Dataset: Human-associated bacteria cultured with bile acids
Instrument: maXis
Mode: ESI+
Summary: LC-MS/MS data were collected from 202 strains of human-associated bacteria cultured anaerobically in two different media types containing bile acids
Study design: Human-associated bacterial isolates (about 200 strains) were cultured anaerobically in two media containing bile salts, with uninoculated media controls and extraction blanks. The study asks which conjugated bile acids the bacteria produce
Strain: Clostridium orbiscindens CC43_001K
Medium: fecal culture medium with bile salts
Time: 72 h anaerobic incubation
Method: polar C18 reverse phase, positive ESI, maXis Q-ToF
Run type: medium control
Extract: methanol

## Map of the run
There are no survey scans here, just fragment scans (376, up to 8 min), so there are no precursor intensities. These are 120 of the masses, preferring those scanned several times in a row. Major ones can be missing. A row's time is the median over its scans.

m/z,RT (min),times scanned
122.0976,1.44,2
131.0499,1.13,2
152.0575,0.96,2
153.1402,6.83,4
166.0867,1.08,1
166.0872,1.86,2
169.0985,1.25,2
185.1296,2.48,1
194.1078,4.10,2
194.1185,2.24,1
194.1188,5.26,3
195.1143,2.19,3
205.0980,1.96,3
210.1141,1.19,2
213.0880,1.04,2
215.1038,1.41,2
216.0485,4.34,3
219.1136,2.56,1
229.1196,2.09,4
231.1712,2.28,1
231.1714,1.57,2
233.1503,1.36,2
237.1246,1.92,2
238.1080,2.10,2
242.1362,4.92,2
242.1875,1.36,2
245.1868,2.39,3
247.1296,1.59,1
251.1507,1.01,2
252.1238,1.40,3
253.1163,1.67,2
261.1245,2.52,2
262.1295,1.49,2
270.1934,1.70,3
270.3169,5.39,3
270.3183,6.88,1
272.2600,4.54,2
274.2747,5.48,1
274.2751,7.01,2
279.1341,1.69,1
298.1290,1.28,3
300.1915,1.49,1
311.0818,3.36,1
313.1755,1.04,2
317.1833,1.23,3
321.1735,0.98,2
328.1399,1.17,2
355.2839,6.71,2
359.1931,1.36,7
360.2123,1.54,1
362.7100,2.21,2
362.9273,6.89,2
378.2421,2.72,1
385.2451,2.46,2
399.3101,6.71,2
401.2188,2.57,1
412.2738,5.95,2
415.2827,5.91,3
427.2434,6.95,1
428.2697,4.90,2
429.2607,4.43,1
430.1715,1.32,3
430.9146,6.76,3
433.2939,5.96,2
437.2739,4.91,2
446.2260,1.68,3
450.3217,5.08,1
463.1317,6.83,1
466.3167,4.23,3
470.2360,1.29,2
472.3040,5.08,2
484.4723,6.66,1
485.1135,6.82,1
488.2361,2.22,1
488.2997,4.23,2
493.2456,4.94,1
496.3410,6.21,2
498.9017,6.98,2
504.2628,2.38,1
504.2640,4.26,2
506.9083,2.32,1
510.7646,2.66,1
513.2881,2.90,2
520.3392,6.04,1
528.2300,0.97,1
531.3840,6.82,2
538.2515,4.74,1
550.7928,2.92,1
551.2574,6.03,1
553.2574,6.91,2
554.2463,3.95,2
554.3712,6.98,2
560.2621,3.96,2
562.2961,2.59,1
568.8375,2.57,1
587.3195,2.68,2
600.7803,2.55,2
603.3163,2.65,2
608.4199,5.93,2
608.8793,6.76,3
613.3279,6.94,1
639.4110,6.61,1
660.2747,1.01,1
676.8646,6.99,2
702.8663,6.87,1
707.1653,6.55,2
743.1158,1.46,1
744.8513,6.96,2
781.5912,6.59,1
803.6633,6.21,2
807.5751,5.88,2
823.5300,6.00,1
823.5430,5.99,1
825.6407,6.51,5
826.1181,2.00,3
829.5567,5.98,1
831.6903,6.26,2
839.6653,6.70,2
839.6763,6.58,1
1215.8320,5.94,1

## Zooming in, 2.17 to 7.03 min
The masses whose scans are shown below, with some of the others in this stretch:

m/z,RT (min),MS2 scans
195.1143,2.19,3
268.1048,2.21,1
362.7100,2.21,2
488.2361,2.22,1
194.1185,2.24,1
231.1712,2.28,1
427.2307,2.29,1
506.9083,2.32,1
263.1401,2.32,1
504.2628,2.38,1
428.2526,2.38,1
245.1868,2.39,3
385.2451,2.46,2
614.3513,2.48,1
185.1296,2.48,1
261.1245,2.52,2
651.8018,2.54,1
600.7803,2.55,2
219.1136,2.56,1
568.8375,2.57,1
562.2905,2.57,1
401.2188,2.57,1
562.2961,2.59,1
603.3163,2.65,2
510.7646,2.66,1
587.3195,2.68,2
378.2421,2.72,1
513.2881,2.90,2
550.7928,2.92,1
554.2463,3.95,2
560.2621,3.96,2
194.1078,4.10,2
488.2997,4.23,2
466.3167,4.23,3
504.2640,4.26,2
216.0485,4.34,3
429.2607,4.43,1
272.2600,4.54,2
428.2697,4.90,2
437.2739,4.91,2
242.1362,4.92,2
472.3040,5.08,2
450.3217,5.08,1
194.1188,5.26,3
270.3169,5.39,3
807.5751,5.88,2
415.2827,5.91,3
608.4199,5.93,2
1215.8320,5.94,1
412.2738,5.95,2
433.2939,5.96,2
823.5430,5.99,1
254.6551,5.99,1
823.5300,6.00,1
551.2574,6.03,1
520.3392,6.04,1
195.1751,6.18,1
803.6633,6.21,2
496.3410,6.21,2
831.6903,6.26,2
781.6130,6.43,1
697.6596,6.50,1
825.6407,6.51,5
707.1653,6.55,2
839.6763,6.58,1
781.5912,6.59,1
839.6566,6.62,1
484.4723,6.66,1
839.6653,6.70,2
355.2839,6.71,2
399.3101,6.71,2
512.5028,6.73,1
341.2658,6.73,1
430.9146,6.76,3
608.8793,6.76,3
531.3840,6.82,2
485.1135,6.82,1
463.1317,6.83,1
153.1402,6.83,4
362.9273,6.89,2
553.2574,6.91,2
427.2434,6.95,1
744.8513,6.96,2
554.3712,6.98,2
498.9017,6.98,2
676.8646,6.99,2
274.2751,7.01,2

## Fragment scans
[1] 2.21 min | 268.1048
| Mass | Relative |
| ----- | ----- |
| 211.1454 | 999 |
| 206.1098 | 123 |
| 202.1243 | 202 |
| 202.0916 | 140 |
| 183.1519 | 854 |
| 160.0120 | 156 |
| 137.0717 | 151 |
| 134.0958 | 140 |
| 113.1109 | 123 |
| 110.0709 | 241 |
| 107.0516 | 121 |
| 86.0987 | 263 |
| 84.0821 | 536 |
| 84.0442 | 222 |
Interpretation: Small ions: 84.0821 C5H10N+. Commonly read as 84.0821 (lysine or pipecolate immonium), though other structures fit. Formula: undetermined. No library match.

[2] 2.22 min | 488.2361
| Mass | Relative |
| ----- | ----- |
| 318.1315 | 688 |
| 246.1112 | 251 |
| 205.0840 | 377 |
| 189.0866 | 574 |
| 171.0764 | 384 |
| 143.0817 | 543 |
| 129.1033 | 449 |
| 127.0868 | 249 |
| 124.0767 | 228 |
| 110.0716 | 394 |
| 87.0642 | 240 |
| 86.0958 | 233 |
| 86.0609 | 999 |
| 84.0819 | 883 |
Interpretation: Best ion formula, uncertain: C20H34N5O9+. A better scan would help confirm this. Confidence 0.79.
Assigned peaks: 318.1315 C12H20N3O7+; 205.0840 C7H13N2O5+; 171.0764 C7H11N2O3+; 143.0817 C6H11N2O2+; 129.1033 C6H13N2O+; 127.0868 C6H11N2O+; 124.0767 C7H10NO+; 110.0716 C5H8N3+; 86.0958 C5H12N+; 86.0609 C4H8NO+; 84.0819 C5H10N+
Ranked candidates for C20H33N5O9 [M+H]+: CC(C)CC(NC(=O)CN)C(=O)N1CC(O)CC1C(=O)NCC(=O)NC(CCC(=O)O)C(=O)O, p=0.28; other, p=0.72

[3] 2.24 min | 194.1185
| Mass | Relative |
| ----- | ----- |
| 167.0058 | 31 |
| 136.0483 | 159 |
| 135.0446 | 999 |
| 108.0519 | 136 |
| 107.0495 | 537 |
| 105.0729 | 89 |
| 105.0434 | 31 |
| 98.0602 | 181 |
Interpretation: The ion is C11H16NO2+. A better scan would help confirm this. Confidence 0.97.
Assigned peaks: 135.0446 C8H7O2+ (C3H9N lost); 107.0495 C7H7O+ (C4H9NO lost); 98.0602 C5H8NO+ (C6H8O lost)

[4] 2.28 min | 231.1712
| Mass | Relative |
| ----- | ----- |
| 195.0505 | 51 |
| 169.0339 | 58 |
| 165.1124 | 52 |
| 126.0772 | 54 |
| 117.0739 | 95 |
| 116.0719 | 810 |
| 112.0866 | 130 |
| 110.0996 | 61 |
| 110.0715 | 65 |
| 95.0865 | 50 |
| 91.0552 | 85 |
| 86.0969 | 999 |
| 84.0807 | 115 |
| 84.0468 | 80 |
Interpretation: Likely formula C11H22N2O3 ([M+H]+, ion C11H23N2O3+). Confidence 0.72. Likely class: Carboxylic acids and derivatives. A better scan would help confirm this.
Assigned peaks: 116.0719 C5H10NO2+; 95.0865 C7H11+; 91.0552 C7H7+; 86.0969 C5H12N+; 84.0807 C5H10N+

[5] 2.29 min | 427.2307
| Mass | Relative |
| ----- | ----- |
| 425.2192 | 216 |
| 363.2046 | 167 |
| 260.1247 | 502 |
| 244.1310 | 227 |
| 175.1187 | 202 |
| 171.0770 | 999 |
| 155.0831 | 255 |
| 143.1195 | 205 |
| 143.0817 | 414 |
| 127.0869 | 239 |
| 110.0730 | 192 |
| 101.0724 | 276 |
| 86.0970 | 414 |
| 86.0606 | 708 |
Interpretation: Small ions: 101.0724 C4H9N2O+, 86.0970 C5H12N+, 86.0606 C4H8NO+. Commonly read as 86.0970 (leucine or isoleucine immonium), though other structures fit. Formula: undetermined. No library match.

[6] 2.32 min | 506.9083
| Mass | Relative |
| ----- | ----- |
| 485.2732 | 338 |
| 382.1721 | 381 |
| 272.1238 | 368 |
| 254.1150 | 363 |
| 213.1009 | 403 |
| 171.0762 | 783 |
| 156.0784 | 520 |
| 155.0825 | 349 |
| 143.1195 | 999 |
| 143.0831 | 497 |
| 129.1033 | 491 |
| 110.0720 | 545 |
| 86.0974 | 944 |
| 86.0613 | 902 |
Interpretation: Small ions: 86.0974 C5H12N+, 86.0613 C4H8NO+. Commonly read as 86.0974 (leucine or isoleucine immonium), though other structures fit. Formula: undetermined. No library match.

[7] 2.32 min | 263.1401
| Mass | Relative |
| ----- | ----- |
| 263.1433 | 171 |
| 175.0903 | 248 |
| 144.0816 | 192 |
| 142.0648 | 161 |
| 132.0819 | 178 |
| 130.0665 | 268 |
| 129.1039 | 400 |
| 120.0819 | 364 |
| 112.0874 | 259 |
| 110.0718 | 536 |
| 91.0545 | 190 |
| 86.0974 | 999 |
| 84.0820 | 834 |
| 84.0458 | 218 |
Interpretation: Best ion formula, uncertain: C14H19N2O3+. Confidence 0.54.
Assigned peaks: 263.1433 precursor; 144.0816 C10H10N+; 142.0648 C10H8N+; 132.0819 C9H10N+; 130.0665 C9H8N+; 129.1039 C6H13N2O+; 120.0819 C8H10N+; 91.0545 C7H7+; 86.0974 C5H12N+; 84.0820 C5H10N+; 84.0458 C4H6NO+
Ranked candidates for C14H18N2O3 [M+H]+: methyl 2-(1-nitrosopiperidin-2-yl)-2-phenylacetate, COC(=O)C(c1ccccc1)C1CCCCN1N=O, p=0.21; other, p=0.79

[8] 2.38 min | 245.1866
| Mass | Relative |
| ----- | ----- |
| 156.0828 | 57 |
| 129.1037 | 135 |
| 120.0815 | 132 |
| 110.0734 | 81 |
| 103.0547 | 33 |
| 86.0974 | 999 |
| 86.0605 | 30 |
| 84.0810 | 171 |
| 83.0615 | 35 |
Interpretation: [M+H]+ of C12H24N2O3; probably H-Ile-Leu-OH, CCC(C)C(N)C(=O)NC(CC(C)C)C(=O)O or a near isomer. Confidence 0.72. Likely class: Carboxylic acids and derivatives.
Assigned peaks: 129.1037 C6H13N2O+; 120.0815 C8H10N+; 86.0974 C5H12N+; 84.0810 C5H10N+

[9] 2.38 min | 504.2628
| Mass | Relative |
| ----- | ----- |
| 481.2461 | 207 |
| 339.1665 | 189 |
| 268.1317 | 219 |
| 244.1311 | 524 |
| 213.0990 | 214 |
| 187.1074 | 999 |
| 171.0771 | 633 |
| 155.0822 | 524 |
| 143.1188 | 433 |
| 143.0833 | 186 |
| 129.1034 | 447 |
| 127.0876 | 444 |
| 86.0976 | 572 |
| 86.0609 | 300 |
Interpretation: Small ions: 86.0976 C5H12N+, 86.0609 C4H8NO+. Commonly read as 86.0976 (leucine or isoleucine immonium), though other structures fit. Formula: undetermined. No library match.

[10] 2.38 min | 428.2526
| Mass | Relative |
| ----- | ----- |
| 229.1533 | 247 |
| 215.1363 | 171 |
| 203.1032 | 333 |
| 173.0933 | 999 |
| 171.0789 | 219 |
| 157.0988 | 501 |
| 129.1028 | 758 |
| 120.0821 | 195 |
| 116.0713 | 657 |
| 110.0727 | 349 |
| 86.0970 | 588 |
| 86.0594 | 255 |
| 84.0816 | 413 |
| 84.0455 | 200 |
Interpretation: Likely formula C19H33N5O6 ([M+H]+, ion C19H34N5O6+). Confidence 0.78.
Assigned peaks: 203.1032 C8H15N2O4+; 173.0933 C7H13N2O3+; 171.0789 C7H11N2O3+; 157.0988 C7H13N2O2+; 129.1028 C6H13N2O+; 120.0821 C8H10N+; 116.0713 C5H10NO2+; 110.0727 C5H8N3+; 86.0970 C5H12N+; 84.0816 C5H10N+; 84.0455 C4H6NO+
Ranked candidates for C19H33N5O6 [M+H]+: CC(C)C(NC(=O)CN)C(=O)NC(C(=O)NCC(=O)N1CCCC1C(=O)O)C(C)C (in silico), p=0.10; other, p=0.90

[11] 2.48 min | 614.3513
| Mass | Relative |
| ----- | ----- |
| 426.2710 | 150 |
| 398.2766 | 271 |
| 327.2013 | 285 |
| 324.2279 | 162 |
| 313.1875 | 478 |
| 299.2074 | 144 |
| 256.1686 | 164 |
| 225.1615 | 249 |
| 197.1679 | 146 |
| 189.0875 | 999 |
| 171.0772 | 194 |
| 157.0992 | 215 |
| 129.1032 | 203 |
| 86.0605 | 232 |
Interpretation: Likely formula C27H47N7O9 ([M+H]+, ion C27H48N7O9+). Confidence 0.87.
Assigned peaks: 225.1615 C12H21N2O2+; 197.1679 C11H21N2O+; 171.0772 C7H11N2O3+; 157.0992 C7H13N2O2+; 129.1032 C6H13N2O+; 86.0605 C4H8NO+

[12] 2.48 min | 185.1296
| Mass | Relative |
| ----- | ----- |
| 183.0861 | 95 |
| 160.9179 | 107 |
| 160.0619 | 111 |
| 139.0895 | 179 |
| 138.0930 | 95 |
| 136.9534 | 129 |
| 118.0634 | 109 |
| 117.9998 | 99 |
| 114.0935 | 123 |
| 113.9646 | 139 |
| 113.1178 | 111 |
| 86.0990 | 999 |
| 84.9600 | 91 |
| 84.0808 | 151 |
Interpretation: The ion is C9H17N2O2+. A better scan would help confirm this. Some main peaks are unassigned, so the spectrum may be mixed.

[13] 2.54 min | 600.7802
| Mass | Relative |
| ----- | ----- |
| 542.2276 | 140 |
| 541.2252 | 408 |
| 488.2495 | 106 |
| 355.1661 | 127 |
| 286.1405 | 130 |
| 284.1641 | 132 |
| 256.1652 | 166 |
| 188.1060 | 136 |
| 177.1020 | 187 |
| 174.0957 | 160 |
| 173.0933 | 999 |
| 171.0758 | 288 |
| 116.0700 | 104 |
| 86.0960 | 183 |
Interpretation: Small ions: 116.0700 C5H10NO2+, 86.0960 C5H12N+. Commonly read as 86.0960 (leucine or isoleucine immonium), though other structures fit. Formula: undetermined. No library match.

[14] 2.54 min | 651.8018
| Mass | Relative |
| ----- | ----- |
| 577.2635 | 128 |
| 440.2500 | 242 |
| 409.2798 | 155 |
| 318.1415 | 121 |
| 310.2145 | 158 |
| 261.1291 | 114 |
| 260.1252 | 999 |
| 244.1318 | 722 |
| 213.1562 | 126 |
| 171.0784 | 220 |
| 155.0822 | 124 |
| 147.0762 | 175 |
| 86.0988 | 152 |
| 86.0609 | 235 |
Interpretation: Small ions: 147.0762 C5H11N2O3+, 86.0609 C4H8NO+. Formula: undetermined. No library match.

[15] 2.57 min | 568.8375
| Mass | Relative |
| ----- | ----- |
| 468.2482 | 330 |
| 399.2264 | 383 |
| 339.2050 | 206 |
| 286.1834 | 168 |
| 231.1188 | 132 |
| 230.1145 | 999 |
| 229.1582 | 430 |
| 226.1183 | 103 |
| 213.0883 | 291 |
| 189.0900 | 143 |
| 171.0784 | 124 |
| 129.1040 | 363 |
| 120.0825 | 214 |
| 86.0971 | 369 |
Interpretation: Small ions: 86.0971 C5H12N+. Commonly read as 86.0971 (leucine or isoleucine immonium), though other structures fit. Formula: undetermined. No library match.

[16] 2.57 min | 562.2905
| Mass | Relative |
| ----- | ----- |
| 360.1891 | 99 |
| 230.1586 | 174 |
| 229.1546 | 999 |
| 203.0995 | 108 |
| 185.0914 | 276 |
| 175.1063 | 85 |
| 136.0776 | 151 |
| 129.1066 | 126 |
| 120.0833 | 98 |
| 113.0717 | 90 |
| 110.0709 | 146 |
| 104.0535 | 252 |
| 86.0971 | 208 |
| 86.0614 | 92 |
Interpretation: Likely formula C24H43N5O8S ([M+H]+, ion C24H44N5O8S+). A better scan would help confirm this. Confidence 0.92.
Assigned peaks: 136.0776 C8H10NO+; 120.0833 C5H14NS+; 113.0717 C5H9N2O+; 110.0709 C5H8N3+; 104.0535 C4H10NS+; 86.0971 C5H12N+; 86.0614 C4H8NO+

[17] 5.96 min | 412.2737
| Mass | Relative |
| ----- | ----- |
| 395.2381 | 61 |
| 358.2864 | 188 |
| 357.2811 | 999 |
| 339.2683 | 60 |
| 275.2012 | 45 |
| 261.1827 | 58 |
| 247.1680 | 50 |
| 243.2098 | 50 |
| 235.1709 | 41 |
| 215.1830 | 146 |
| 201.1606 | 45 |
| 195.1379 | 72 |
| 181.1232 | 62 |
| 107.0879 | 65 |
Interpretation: Best ion formula, uncertain: C22H38NO6+. A better scan would help confirm this. Some main peaks are unassigned, so the spectrum may be mixed.

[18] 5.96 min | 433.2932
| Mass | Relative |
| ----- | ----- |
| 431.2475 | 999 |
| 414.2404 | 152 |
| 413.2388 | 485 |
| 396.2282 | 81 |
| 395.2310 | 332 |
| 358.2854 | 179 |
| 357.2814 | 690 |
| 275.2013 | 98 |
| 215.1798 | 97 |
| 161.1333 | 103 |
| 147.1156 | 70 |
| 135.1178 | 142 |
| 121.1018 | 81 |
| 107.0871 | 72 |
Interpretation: The ion is C24H42NaO5+. Another ion of the same compound would help confirm this. Some main peaks are unassigned, so the spectrum may be mixed.

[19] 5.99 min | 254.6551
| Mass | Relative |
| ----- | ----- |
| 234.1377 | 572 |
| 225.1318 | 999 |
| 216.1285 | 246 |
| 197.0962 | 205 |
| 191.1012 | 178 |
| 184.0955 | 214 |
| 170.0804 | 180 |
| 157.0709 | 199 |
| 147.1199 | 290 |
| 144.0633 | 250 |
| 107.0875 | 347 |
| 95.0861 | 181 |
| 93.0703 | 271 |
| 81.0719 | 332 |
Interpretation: Formula: undetermined. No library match.

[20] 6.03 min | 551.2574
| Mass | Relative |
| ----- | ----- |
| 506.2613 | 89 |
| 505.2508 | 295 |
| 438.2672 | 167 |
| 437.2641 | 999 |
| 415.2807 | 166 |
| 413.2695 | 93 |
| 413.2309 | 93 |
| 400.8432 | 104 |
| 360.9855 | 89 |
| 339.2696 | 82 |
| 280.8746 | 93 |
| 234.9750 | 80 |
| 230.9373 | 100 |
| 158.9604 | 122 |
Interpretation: Best ion formula, uncertain: C30H40NaO8+. A better scan would help confirm this. Confidence 0.77.
Assigned peaks: 437.2641 C26H38NaO4+

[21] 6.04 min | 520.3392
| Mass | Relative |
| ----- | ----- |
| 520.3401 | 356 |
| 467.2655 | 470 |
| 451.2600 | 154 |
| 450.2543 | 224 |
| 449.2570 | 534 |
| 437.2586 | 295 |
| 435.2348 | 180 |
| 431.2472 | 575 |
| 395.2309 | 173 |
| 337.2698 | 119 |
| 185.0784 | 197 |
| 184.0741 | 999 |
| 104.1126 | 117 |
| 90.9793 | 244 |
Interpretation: Best ion formula, uncertain: C26H51NO7P+. Confidence 0.64. Likely class: Glycerophospholipids.
Assigned peaks: 520.3401 precursor; 184.0741 C5H15NO4P+

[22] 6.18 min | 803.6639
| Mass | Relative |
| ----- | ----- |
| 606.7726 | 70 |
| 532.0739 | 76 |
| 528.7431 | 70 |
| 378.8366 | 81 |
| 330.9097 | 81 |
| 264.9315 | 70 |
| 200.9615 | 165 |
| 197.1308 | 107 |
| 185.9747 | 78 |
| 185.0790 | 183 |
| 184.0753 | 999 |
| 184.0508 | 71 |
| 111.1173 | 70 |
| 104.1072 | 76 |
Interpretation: Best ion formula, uncertain: C45H92N2O7P+. Confidence 0.65.
Assigned peaks: 111.1173 C8H15+; 104.1072 C5H14NO+

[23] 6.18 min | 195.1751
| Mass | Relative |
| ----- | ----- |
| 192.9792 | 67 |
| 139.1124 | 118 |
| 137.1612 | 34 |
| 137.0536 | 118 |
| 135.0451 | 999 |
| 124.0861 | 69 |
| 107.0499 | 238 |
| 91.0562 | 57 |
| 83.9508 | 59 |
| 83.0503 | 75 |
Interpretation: Likely formula C13H22O ([M+H]+, ion C13H23O+). Some main peaks are unassigned, so the spectrum may be mixed.

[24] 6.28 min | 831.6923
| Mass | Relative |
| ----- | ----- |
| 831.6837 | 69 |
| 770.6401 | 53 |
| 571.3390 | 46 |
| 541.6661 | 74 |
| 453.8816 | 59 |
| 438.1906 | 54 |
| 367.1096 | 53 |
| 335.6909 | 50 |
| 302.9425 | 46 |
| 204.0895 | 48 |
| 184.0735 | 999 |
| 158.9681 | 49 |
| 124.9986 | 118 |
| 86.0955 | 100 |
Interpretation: Best ion formula, uncertain: C47H96N2O7P+.
Assigned peaks: 770.6401 C45H89NO6P+ (C2H7NO lost); 184.0735 C5H15NO4P+; 124.9986 C4HN2O3+; 86.0955 C5H12N+

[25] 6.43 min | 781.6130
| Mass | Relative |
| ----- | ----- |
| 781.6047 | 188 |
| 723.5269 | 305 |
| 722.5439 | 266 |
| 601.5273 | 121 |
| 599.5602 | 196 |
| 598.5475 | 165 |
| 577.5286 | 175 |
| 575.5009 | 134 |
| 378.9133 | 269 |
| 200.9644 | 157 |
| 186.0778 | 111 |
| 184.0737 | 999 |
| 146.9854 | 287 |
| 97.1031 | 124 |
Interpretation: Mass differences fit C3H9N to 722.5439. Small ions: 97.1031 C7H13+. Formula: undetermined. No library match.

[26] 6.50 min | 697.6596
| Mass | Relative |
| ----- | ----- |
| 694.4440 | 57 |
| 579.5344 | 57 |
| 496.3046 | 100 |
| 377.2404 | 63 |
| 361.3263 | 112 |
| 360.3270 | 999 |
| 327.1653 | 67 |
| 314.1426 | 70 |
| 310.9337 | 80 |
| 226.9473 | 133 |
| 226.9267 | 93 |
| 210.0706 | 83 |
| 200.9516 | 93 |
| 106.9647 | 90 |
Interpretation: The ion is C44H86N2NaO2+. A better scan would help confirm this. Confidence 0.96.
Assigned peaks: 361.3263 C23H41N2O+

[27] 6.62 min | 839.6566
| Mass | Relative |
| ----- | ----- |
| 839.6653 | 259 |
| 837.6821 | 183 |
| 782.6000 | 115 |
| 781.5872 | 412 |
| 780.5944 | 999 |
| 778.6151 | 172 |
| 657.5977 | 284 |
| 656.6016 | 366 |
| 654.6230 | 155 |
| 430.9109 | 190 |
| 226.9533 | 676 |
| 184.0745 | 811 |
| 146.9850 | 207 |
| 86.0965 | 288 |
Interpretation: A weak lead: PC O-40:5, C48H88NO7P, [M+NH4]+. A better scan would help confirm this. Confidence 0.58.
Assigned peaks: 839.6653 precursor; 781.5872 C44H82N2O7P+ (C4H10 lost); 780.5944 C45H83NO7P+ (C3H9N lost); 778.6151 C46H85NO6P+ (C2H7NO lost); 656.6016 C43H78NO3+; 654.6230 C44H80NO2+; 184.0745 C5H15NO4P+; 146.9850 C4H4O4P+; 86.0965 C5H12N+

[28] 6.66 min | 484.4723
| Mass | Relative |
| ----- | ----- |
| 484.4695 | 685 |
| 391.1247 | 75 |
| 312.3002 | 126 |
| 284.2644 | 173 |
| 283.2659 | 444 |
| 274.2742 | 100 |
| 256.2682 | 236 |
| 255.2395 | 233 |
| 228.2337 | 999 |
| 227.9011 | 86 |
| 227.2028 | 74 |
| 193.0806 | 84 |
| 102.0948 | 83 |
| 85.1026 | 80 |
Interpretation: Small ions: 85.1026 C6H13+. Formula candidates: C30H62NO3+ 0.47. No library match.

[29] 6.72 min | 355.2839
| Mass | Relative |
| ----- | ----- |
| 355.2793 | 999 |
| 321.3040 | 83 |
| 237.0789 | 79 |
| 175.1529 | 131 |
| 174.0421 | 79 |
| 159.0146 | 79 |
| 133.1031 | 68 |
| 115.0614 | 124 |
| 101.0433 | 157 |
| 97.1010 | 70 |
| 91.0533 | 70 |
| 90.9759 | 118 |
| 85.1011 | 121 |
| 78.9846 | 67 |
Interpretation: Small ions: 97.1010 C7H13+, 85.1011 C6H13+. Formula: undetermined. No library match.

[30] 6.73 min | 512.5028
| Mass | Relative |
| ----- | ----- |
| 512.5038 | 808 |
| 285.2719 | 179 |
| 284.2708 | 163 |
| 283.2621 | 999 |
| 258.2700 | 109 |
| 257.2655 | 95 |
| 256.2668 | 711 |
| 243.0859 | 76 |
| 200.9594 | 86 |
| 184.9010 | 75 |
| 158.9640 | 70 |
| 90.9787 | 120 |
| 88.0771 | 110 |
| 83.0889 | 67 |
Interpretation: Best ion formula, uncertain: C32H66NO3+. Confidence 0.52.
Assigned peaks: 512.5038 precursor; 283.2621 C18H35O2+; 256.2668 C16H34NO+; 88.0771 C4H10NO+

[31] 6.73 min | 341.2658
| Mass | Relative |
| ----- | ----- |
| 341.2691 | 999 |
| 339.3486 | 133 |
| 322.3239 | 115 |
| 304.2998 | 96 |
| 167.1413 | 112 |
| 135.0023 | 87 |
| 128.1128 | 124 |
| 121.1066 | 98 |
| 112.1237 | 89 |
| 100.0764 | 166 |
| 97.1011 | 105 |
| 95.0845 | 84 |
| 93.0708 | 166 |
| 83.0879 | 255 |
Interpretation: Small ions: 97.1011 C7H13+, 93.0708 C7H9+. Formula: undetermined. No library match.

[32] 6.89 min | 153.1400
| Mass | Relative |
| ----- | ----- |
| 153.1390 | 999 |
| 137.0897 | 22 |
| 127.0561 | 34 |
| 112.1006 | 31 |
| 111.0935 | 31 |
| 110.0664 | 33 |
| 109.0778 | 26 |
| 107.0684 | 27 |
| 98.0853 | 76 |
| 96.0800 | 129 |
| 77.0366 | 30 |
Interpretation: The ion is C9H17N2+. A better scan would help confirm this. Confidence 0.91.
Assigned peaks: 153.1390 precursor; 111.0935 C6H11N2+ (C3H6 lost); 109.0778 C6H9N2+ (C3H8 lost); 96.0800 C6H10N+ (C3H7N lost)

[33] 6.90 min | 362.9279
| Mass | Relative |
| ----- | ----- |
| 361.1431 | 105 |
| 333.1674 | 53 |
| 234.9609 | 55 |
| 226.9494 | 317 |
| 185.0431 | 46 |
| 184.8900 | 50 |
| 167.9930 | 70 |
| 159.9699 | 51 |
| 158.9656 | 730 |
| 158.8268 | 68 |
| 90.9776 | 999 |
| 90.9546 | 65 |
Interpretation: Reads as salt cluster ion. Confidence 0.80.

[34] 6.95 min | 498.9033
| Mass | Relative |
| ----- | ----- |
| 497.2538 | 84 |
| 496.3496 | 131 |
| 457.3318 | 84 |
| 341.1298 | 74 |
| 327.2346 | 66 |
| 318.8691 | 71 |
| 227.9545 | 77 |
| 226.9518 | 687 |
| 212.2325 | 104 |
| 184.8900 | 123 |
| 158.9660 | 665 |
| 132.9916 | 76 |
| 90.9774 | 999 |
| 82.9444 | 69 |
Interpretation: Reads as salt cluster ion. Confidence 0.96.

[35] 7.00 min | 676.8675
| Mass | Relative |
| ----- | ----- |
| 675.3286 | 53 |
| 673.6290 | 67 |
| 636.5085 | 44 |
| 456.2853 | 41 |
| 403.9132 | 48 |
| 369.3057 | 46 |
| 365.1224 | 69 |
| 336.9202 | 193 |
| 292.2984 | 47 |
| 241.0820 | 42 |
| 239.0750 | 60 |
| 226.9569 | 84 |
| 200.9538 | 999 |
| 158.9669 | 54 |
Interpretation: Reads as inorganic or metal-containing ion. A better scan would help confirm this. Confidence 0.78.

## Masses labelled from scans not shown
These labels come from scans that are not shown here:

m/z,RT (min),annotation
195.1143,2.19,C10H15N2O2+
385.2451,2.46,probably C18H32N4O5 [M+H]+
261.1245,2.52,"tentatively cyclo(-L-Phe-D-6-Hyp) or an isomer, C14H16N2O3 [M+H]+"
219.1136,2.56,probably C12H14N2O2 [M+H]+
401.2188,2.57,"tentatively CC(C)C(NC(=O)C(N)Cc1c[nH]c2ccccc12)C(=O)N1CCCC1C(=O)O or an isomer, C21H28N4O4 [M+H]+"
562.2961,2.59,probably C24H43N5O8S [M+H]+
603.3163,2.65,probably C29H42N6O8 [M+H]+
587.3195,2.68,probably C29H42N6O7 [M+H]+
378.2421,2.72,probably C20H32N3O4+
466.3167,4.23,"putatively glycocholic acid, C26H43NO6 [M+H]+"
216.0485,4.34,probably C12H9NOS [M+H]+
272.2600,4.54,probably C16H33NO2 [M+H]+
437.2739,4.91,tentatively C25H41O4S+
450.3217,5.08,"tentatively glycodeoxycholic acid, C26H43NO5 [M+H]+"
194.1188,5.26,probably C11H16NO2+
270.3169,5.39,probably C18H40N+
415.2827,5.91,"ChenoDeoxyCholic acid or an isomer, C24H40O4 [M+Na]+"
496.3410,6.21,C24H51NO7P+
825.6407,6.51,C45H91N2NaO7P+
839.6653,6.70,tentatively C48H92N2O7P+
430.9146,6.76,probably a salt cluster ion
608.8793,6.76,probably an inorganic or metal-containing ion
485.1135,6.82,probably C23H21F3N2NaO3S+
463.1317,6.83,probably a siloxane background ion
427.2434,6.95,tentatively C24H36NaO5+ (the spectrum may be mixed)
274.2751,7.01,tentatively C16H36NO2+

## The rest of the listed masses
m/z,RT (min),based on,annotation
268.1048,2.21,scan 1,unassigned
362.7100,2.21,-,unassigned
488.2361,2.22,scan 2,tentatively C20H34N5O9+
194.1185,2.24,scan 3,probably C11H16NO2+
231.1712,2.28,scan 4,probably C11H22N2O3 [M+H]+
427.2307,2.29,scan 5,unassigned
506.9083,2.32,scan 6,unassigned
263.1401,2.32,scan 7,tentatively C14H19N2O3+
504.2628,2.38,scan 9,unassigned
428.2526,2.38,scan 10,probably C19H33N5O6 [M+H]+
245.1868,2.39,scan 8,"likely H-Ile-Leu-OH or an isomer, C12H24N2O3 [M+H]+"
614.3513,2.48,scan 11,probably C27H47N7O9 [M+H]+
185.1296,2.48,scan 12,probably C9H17N2O2+ (the spectrum may be mixed)
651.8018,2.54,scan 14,unassigned
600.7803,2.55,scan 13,unassigned
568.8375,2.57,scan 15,unassigned
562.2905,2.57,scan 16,probably C24H43N5O8S [M+H]+
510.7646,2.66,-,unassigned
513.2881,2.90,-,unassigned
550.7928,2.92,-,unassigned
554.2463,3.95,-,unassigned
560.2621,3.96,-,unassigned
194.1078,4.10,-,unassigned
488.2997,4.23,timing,probably [M+Na]+ of the molecule that gives 466.3167 (putatively glycocholic acid)
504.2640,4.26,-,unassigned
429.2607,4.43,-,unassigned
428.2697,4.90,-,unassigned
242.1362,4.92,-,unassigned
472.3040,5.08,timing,probably [M+Na]+ of the molecule that gives 450.3217 (tentatively glycodeoxycholic acid)
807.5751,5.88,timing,probably [2M+Na]+ of the molecule that gives 415.2827 (ChenoDeoxyCholic acid or an isomer)
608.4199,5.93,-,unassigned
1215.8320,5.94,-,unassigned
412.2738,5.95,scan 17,tentatively C22H38NO6+ (the spectrum may be mixed)
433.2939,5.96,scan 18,probably C24H42NaO5+ (the spectrum may be mixed)
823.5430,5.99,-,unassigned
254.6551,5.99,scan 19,unassigned
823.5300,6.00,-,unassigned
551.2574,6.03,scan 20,tentatively C30H40NaO8+
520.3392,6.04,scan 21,tentatively C26H51NO7P+
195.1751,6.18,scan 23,probably C13H22O [M+H]+ (the spectrum may be mixed)
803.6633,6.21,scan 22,tentatively C45H92N2O7P+
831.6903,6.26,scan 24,tentatively C47H96N2O7P+
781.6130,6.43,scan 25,unassigned
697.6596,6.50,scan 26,probably C44H86N2NaO2+
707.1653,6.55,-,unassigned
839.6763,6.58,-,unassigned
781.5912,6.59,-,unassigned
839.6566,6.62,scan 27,"tentatively PC O-40:5, C48H88NO7P [M+NH4]+"
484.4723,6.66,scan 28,unassigned
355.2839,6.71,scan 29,unassigned
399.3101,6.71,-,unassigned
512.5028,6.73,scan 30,tentatively C32H66NO3+
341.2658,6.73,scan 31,unassigned
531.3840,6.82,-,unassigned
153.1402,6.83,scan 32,probably C9H17N2+
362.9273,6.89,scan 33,probably a salt cluster ion
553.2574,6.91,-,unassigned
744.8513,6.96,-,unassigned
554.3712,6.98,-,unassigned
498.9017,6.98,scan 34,probably a salt cluster ion
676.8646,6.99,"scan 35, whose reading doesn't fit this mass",unassigned

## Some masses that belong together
- At 4.23 min, 2 masses probably come from one molecule, putatively glycocholic acid (C26H43NO6): 466.3167 [M+H]+ and 488.2997 [M+Na]+.
- At 5.08 min, 2 masses probably come from one molecule, tentatively glycodeoxycholic acid (C26H43NO5): 450.3217 [M+H]+ and 472.3040 [M+Na]+.
- At 5.91 min, 2 masses probably come from one molecule, ChenoDeoxyCholic acid or an isomer (C24H40O4): 415.2827 [M+Na]+ and 807.5751 [2M+Na]+.